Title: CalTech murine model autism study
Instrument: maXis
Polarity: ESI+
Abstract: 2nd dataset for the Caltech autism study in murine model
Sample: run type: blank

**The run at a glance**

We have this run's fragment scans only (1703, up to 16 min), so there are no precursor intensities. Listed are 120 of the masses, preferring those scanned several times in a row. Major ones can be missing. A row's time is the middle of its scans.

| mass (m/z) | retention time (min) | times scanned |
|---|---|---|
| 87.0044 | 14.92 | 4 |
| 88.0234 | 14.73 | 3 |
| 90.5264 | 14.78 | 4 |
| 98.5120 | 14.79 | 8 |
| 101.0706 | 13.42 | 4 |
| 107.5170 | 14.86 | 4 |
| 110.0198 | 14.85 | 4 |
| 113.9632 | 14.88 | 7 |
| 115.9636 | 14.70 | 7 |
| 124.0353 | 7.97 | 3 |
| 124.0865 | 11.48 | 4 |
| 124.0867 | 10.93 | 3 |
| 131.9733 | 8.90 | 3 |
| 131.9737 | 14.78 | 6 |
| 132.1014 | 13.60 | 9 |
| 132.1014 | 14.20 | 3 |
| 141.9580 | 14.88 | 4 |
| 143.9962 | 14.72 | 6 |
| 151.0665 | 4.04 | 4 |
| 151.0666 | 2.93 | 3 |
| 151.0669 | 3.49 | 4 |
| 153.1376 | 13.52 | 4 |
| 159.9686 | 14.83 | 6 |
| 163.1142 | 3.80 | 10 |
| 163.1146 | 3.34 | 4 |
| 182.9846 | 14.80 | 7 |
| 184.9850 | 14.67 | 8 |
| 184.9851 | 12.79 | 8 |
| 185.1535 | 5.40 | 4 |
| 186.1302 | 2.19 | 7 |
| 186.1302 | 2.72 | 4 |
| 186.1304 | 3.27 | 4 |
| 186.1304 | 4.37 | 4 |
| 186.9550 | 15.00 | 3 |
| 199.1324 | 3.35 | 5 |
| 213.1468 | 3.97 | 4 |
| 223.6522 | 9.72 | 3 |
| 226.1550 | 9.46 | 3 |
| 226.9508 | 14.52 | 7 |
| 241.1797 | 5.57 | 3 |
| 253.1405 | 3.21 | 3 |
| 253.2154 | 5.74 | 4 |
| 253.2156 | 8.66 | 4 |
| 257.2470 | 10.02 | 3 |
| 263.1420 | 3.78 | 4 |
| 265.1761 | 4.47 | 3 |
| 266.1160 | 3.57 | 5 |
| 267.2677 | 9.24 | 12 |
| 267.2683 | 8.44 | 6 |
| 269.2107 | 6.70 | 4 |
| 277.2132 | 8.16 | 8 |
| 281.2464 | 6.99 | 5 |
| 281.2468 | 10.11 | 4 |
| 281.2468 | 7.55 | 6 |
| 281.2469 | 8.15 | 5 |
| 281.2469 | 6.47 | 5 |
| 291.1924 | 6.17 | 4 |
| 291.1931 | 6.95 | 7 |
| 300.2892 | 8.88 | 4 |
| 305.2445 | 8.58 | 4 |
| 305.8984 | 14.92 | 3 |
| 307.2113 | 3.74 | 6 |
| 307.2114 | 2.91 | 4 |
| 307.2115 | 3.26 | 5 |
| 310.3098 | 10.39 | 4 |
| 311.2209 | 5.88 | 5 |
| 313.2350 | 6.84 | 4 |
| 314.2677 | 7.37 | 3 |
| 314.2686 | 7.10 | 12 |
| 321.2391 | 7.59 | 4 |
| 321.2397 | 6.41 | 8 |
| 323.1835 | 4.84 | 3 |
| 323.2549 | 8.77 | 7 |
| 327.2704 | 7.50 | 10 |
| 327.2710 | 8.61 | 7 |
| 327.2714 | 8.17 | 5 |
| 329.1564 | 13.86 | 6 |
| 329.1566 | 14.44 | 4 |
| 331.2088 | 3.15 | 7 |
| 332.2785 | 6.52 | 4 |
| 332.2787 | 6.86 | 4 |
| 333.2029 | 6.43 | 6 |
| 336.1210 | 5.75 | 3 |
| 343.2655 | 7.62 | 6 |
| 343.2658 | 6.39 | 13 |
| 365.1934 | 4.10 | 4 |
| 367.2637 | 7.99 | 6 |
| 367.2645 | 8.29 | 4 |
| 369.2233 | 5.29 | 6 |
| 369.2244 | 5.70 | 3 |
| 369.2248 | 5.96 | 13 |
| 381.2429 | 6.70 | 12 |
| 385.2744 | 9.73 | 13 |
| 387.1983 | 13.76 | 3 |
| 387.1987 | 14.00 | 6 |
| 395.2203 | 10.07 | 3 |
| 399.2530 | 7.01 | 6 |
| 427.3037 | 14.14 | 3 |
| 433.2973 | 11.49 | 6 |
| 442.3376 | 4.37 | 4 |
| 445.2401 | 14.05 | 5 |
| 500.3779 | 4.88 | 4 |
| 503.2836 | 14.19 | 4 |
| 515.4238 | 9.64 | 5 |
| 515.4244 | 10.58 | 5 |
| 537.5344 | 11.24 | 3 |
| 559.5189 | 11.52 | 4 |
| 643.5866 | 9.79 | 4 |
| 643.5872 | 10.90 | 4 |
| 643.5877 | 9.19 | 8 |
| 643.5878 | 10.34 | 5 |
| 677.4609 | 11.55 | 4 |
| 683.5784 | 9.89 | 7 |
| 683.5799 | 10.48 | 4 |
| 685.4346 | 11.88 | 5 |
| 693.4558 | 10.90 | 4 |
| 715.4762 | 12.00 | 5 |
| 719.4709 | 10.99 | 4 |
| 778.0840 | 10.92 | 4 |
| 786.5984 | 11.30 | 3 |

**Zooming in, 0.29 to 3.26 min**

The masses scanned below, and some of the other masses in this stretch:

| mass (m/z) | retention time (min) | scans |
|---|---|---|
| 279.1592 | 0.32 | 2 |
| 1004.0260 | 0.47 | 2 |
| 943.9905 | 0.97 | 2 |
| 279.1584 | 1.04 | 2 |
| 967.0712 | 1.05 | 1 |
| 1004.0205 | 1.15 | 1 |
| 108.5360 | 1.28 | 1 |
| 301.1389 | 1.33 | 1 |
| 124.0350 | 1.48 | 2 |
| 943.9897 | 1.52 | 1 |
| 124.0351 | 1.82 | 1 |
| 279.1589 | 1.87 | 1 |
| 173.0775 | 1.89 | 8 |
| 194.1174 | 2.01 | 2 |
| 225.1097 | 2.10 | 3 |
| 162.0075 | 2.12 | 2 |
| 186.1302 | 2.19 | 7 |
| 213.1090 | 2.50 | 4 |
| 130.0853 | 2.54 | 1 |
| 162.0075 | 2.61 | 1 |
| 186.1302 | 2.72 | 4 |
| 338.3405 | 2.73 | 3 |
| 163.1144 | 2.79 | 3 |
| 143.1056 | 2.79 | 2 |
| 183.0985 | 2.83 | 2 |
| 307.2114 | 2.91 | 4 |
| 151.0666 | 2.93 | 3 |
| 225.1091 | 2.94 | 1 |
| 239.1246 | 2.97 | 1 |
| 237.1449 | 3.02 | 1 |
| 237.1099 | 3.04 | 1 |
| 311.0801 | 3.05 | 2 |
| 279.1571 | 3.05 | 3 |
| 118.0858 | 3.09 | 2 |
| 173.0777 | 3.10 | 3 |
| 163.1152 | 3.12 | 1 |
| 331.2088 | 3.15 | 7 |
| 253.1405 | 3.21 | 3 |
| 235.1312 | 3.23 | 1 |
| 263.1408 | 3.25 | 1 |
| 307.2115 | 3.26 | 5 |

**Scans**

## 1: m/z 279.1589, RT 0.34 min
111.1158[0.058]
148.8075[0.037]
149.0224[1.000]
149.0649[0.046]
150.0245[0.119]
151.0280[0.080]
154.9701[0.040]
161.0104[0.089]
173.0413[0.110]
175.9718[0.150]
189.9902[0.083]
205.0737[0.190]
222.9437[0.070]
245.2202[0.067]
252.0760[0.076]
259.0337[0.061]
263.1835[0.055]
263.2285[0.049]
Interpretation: C16H23O4+; most likely C16H22O4 as [M+H]+. No structure assigned. Confidence 0.81. Class: Benzene and substituted derivatives.
Possible structures for C16H22O4 [M+H]+ (probability): Dibutyl phthalate, CCCCOC(=O)c1ccccc1C(=O)OCCCC, p=0.11; other, p=0.89
Peak formulas, by exact mass: 111.1158 C8H15+; 149.0224 C8H5O3+

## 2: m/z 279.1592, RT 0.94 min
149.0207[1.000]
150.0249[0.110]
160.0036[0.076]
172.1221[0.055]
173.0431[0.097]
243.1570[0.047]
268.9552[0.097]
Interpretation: C16H23O4+; most likely C16H22O4 as [M+H]+. No structure assigned. Some main peaks are unassigned, so the spectrum may be mixed.

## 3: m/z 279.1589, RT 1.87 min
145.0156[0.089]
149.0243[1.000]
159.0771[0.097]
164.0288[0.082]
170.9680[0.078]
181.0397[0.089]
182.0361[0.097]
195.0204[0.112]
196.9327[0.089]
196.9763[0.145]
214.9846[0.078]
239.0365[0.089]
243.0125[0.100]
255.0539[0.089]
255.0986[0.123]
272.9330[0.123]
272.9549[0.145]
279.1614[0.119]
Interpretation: C16H23O4+; most likely C16H22O4 as [M+H]+. No structure assigned. Confidence 0.79.
Peak formulas, by exact mass: 149.0243 C8H5O3+; 279.1614 C16H23O4+ (precursor)

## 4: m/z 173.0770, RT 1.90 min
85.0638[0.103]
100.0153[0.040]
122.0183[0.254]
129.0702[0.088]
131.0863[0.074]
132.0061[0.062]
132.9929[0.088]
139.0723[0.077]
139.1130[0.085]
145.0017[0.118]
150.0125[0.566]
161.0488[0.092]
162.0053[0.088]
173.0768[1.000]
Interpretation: No confident match or formula.

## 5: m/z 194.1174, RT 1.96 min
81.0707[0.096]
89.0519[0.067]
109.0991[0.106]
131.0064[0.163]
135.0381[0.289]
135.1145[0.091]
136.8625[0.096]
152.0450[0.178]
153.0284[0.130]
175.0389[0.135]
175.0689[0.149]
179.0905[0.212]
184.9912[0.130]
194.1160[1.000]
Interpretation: Best ion formula, uncertain: C11H16NO2+. Some main peaks are unassigned, so the spectrum may be mixed.

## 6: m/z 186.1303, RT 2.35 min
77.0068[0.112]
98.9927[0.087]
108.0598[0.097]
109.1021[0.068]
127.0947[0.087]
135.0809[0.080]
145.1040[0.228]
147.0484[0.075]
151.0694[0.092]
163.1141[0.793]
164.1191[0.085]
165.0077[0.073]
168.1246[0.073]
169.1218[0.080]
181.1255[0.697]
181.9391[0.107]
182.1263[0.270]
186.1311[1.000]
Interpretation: Fragments with one fitting formula: 109.1021 C8H13+.

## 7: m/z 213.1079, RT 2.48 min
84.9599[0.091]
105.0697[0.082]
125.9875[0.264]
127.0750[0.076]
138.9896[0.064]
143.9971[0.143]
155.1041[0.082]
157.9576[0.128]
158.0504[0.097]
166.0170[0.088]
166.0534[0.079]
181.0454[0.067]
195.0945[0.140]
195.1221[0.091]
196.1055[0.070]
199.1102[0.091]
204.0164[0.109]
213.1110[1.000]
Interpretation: No annotation.

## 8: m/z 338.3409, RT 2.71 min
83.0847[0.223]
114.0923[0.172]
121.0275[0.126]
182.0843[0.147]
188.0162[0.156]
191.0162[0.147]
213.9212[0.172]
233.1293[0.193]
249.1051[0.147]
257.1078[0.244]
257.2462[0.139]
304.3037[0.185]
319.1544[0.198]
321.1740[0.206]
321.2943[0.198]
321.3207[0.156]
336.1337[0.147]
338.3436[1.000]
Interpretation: Best ion formula, uncertain: C22H44NO+. This spectrum alone may not be enough to confirm it. Some main peaks are unassigned, so the spectrum may be mixed.

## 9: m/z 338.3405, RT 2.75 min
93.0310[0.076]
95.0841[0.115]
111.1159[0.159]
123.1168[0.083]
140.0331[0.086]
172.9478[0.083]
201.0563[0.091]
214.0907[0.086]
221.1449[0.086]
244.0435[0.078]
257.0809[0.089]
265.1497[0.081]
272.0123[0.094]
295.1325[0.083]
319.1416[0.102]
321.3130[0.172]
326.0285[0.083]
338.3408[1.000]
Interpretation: Best ion formula, uncertain: C22H44NO+.

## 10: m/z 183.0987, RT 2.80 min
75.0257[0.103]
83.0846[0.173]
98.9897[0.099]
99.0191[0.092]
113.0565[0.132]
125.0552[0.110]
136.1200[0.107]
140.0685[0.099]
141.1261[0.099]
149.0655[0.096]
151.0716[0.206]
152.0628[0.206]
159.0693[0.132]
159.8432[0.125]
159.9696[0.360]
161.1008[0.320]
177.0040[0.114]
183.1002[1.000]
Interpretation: Neutral losses: CH4O to 151.0716. Fragments with one fitting formula: 83.0846 C6H11+.

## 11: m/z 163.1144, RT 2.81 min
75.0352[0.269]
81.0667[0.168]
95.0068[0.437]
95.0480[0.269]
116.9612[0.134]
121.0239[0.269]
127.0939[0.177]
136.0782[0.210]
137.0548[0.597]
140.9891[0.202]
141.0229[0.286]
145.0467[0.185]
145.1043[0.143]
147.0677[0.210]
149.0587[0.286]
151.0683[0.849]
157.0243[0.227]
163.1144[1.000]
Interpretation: Neutral losses: H2O to 145.1043, 2 H2O to 127.0939.

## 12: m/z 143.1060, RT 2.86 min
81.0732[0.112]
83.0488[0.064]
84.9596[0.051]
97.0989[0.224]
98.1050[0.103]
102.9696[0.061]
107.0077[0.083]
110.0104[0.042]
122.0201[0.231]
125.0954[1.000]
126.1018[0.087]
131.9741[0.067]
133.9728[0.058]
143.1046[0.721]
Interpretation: Ranked ion formulas (unconfirmed): C8H15O2+, score 0.58. Top candidate: [M+H]+ of C8H14O2. If C8H15O2+: assigned product ions: 125.0954 C8H13O+, 83.0488 C5H7O+. Neutral losses: H2O to 125.0954.

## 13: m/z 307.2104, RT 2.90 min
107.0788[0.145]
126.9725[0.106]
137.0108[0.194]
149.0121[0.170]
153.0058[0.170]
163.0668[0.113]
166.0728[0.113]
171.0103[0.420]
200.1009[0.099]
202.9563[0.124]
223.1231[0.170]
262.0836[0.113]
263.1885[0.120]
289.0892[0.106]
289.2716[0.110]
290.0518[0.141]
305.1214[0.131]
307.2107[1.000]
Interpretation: No confident match or formula.

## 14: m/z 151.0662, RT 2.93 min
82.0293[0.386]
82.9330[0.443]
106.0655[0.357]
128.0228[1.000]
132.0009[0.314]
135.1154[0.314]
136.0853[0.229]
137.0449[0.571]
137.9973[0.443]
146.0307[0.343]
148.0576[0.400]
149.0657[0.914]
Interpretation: Unknown.

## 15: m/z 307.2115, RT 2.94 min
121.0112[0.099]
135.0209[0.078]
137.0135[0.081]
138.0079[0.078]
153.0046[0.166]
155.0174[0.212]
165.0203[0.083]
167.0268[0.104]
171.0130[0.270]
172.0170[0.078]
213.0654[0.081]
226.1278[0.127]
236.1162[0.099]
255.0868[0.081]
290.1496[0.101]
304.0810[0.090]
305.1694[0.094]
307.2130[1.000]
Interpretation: No annotation.

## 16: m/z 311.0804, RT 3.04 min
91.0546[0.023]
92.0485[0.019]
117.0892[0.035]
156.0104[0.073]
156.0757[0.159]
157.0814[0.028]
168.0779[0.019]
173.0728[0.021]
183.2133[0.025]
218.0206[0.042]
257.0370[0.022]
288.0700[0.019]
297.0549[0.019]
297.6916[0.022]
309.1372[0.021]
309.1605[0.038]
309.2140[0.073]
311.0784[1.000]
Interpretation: Tentatively Sulfadimethoxine, COc1cc(NS(=O)(=O)c2ccc(N)cc2)nc(OC)n1 (C12H14N4O4S, [M+H]+). Confidence 0.56.
Possible structures for C12H14N4O4S [M+H]+ (probability): Sulfadimethoxine, COc1cc(NS(=O)(=O)c2ccc(N)cc2)nc(OC)n1, p=0.56; Sulfadoxine, COc1ncnc(NS(=O)(=O)c2ccc(N)cc2)c1OC, p=0.20; sulphamoprine, COc1cc(OC)nc(NS(=O)(=O)c2ccc(N)cc2)n1, p=0.06; other, p=0.18
Peak formulas, by exact mass: 91.0546 C7H7+; 92.0485 C6H6N+; 156.0104 C6H6NO2S+; 156.0757 C6H10N3O2+; 311.0784 C12H15N4O4S+ (precursor)

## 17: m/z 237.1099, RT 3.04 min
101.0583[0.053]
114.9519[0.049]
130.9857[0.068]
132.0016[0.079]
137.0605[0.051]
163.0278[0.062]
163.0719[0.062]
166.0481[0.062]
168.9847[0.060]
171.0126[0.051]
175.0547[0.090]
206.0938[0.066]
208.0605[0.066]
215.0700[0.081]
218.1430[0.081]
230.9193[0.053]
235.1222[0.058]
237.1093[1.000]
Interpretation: Best ion formula, uncertain: C11H18NaO4+. Another ion of the same compound would help confirm this.

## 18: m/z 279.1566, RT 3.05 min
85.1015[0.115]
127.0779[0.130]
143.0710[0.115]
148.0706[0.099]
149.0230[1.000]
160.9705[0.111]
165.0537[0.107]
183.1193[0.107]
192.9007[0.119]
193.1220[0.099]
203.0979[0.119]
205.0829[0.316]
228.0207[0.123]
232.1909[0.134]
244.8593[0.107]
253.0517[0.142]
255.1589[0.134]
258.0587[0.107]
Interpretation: The ion is C16H23O4+. This scan alone may not settle the call.

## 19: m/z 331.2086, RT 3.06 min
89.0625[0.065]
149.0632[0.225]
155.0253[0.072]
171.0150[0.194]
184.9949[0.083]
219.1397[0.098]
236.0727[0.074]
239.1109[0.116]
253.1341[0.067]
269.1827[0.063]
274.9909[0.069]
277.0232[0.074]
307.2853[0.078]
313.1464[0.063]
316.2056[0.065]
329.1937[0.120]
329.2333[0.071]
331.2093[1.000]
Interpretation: Unassigned.

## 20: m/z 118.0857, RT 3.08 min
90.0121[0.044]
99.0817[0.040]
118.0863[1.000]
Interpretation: Best ion formula, uncertain: C5H12NO2+. This scan alone may not settle the call.

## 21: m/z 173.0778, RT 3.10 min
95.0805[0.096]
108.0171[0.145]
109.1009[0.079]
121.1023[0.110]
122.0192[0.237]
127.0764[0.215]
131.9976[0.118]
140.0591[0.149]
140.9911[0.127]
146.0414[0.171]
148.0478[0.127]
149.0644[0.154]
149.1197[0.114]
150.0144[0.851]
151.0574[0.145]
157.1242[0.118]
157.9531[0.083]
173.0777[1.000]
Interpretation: Not annotated.

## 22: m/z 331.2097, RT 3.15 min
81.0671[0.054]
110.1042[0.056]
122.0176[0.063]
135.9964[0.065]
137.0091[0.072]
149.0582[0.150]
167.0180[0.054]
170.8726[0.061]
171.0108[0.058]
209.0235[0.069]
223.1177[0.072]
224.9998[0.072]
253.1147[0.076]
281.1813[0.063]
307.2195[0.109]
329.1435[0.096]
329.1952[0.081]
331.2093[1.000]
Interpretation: Best ion formula, uncertain: C17H31O6+. This spectrum alone may not be enough to confirm it.

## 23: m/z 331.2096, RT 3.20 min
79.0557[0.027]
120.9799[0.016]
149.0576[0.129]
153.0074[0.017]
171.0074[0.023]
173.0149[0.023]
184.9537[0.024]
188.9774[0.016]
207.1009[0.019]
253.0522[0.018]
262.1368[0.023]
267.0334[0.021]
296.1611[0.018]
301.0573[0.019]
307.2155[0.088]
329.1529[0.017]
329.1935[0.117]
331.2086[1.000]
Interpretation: Not annotated.

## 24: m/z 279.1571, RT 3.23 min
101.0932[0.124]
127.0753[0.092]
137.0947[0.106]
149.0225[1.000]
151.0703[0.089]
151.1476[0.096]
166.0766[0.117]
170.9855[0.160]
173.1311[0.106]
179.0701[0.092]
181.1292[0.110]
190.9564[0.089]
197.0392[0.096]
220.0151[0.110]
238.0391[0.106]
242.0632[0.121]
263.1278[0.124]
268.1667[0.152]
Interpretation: Best ion formula, uncertain: C16H23O4+. This scan alone may not settle the call. Confidence 0.83.
Peak formulas, by exact mass: 127.0753 C7H11O2+; 137.0947 C9H13O+; 149.0225 C8H5O3+; 151.1476 C11H19+; 173.1311 C13H17+; 179.0701 C10H11O3+; 263.1278 C15H19O4+ (CH4 lost)

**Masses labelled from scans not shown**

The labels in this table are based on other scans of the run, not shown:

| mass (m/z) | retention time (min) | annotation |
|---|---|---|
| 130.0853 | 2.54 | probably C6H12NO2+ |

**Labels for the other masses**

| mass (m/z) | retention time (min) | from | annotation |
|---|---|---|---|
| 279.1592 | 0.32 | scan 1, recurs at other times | probably C16H22O4 [M+H]+ (perhaps background, or a peak's tail) |
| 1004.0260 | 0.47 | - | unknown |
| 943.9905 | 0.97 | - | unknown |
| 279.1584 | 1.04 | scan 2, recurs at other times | probably C16H22O4 [M+H]+ (the spectrum may be mixed) (perhaps background, or a peak's tail) |
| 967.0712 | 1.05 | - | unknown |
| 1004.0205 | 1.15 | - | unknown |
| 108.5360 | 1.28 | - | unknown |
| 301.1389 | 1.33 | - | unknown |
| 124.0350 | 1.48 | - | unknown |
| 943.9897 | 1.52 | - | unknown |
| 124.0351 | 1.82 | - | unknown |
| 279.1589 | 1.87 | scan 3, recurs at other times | probably C16H22O4 [M+H]+ (perhaps background, or a peak's tail) |
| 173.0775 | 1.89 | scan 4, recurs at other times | unknown (perhaps background, or a peak's tail) |
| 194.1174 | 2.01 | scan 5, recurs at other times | tentatively C11H16NO2+ (the spectrum may be mixed) (perhaps background, or a peak's tail) |
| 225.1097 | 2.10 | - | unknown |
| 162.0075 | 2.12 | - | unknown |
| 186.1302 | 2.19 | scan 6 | unknown |
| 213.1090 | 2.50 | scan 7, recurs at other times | unknown (perhaps background, or a peak's tail) |
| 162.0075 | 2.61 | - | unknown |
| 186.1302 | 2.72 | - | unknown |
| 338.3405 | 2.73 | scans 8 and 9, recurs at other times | tentatively C22H44NO+ (the spectrum may be mixed) (perhaps background, or a peak's tail) |
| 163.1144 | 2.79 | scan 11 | unknown |
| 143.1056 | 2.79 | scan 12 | unknown |
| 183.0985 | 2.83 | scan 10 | unknown |
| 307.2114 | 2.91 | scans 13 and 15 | unknown |
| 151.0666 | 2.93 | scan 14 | unknown |
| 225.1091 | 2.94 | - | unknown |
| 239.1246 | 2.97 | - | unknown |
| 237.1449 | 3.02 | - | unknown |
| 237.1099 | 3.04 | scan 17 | tentatively C11H18NaO4+ |
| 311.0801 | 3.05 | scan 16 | tentatively Sulfadimethoxine, C12H14N4O4S [M+H]+, often an added standard |
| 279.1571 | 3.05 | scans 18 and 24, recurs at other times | probably C16H23O4+ (perhaps background, or a peak's tail) |
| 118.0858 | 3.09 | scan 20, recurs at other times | tentatively C5H12NO2+ (perhaps background, or a peak's tail) |
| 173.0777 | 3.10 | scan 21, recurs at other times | unknown (perhaps background, or a peak's tail) |
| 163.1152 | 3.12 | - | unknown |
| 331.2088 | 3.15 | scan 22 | tentatively C17H31O6+ |
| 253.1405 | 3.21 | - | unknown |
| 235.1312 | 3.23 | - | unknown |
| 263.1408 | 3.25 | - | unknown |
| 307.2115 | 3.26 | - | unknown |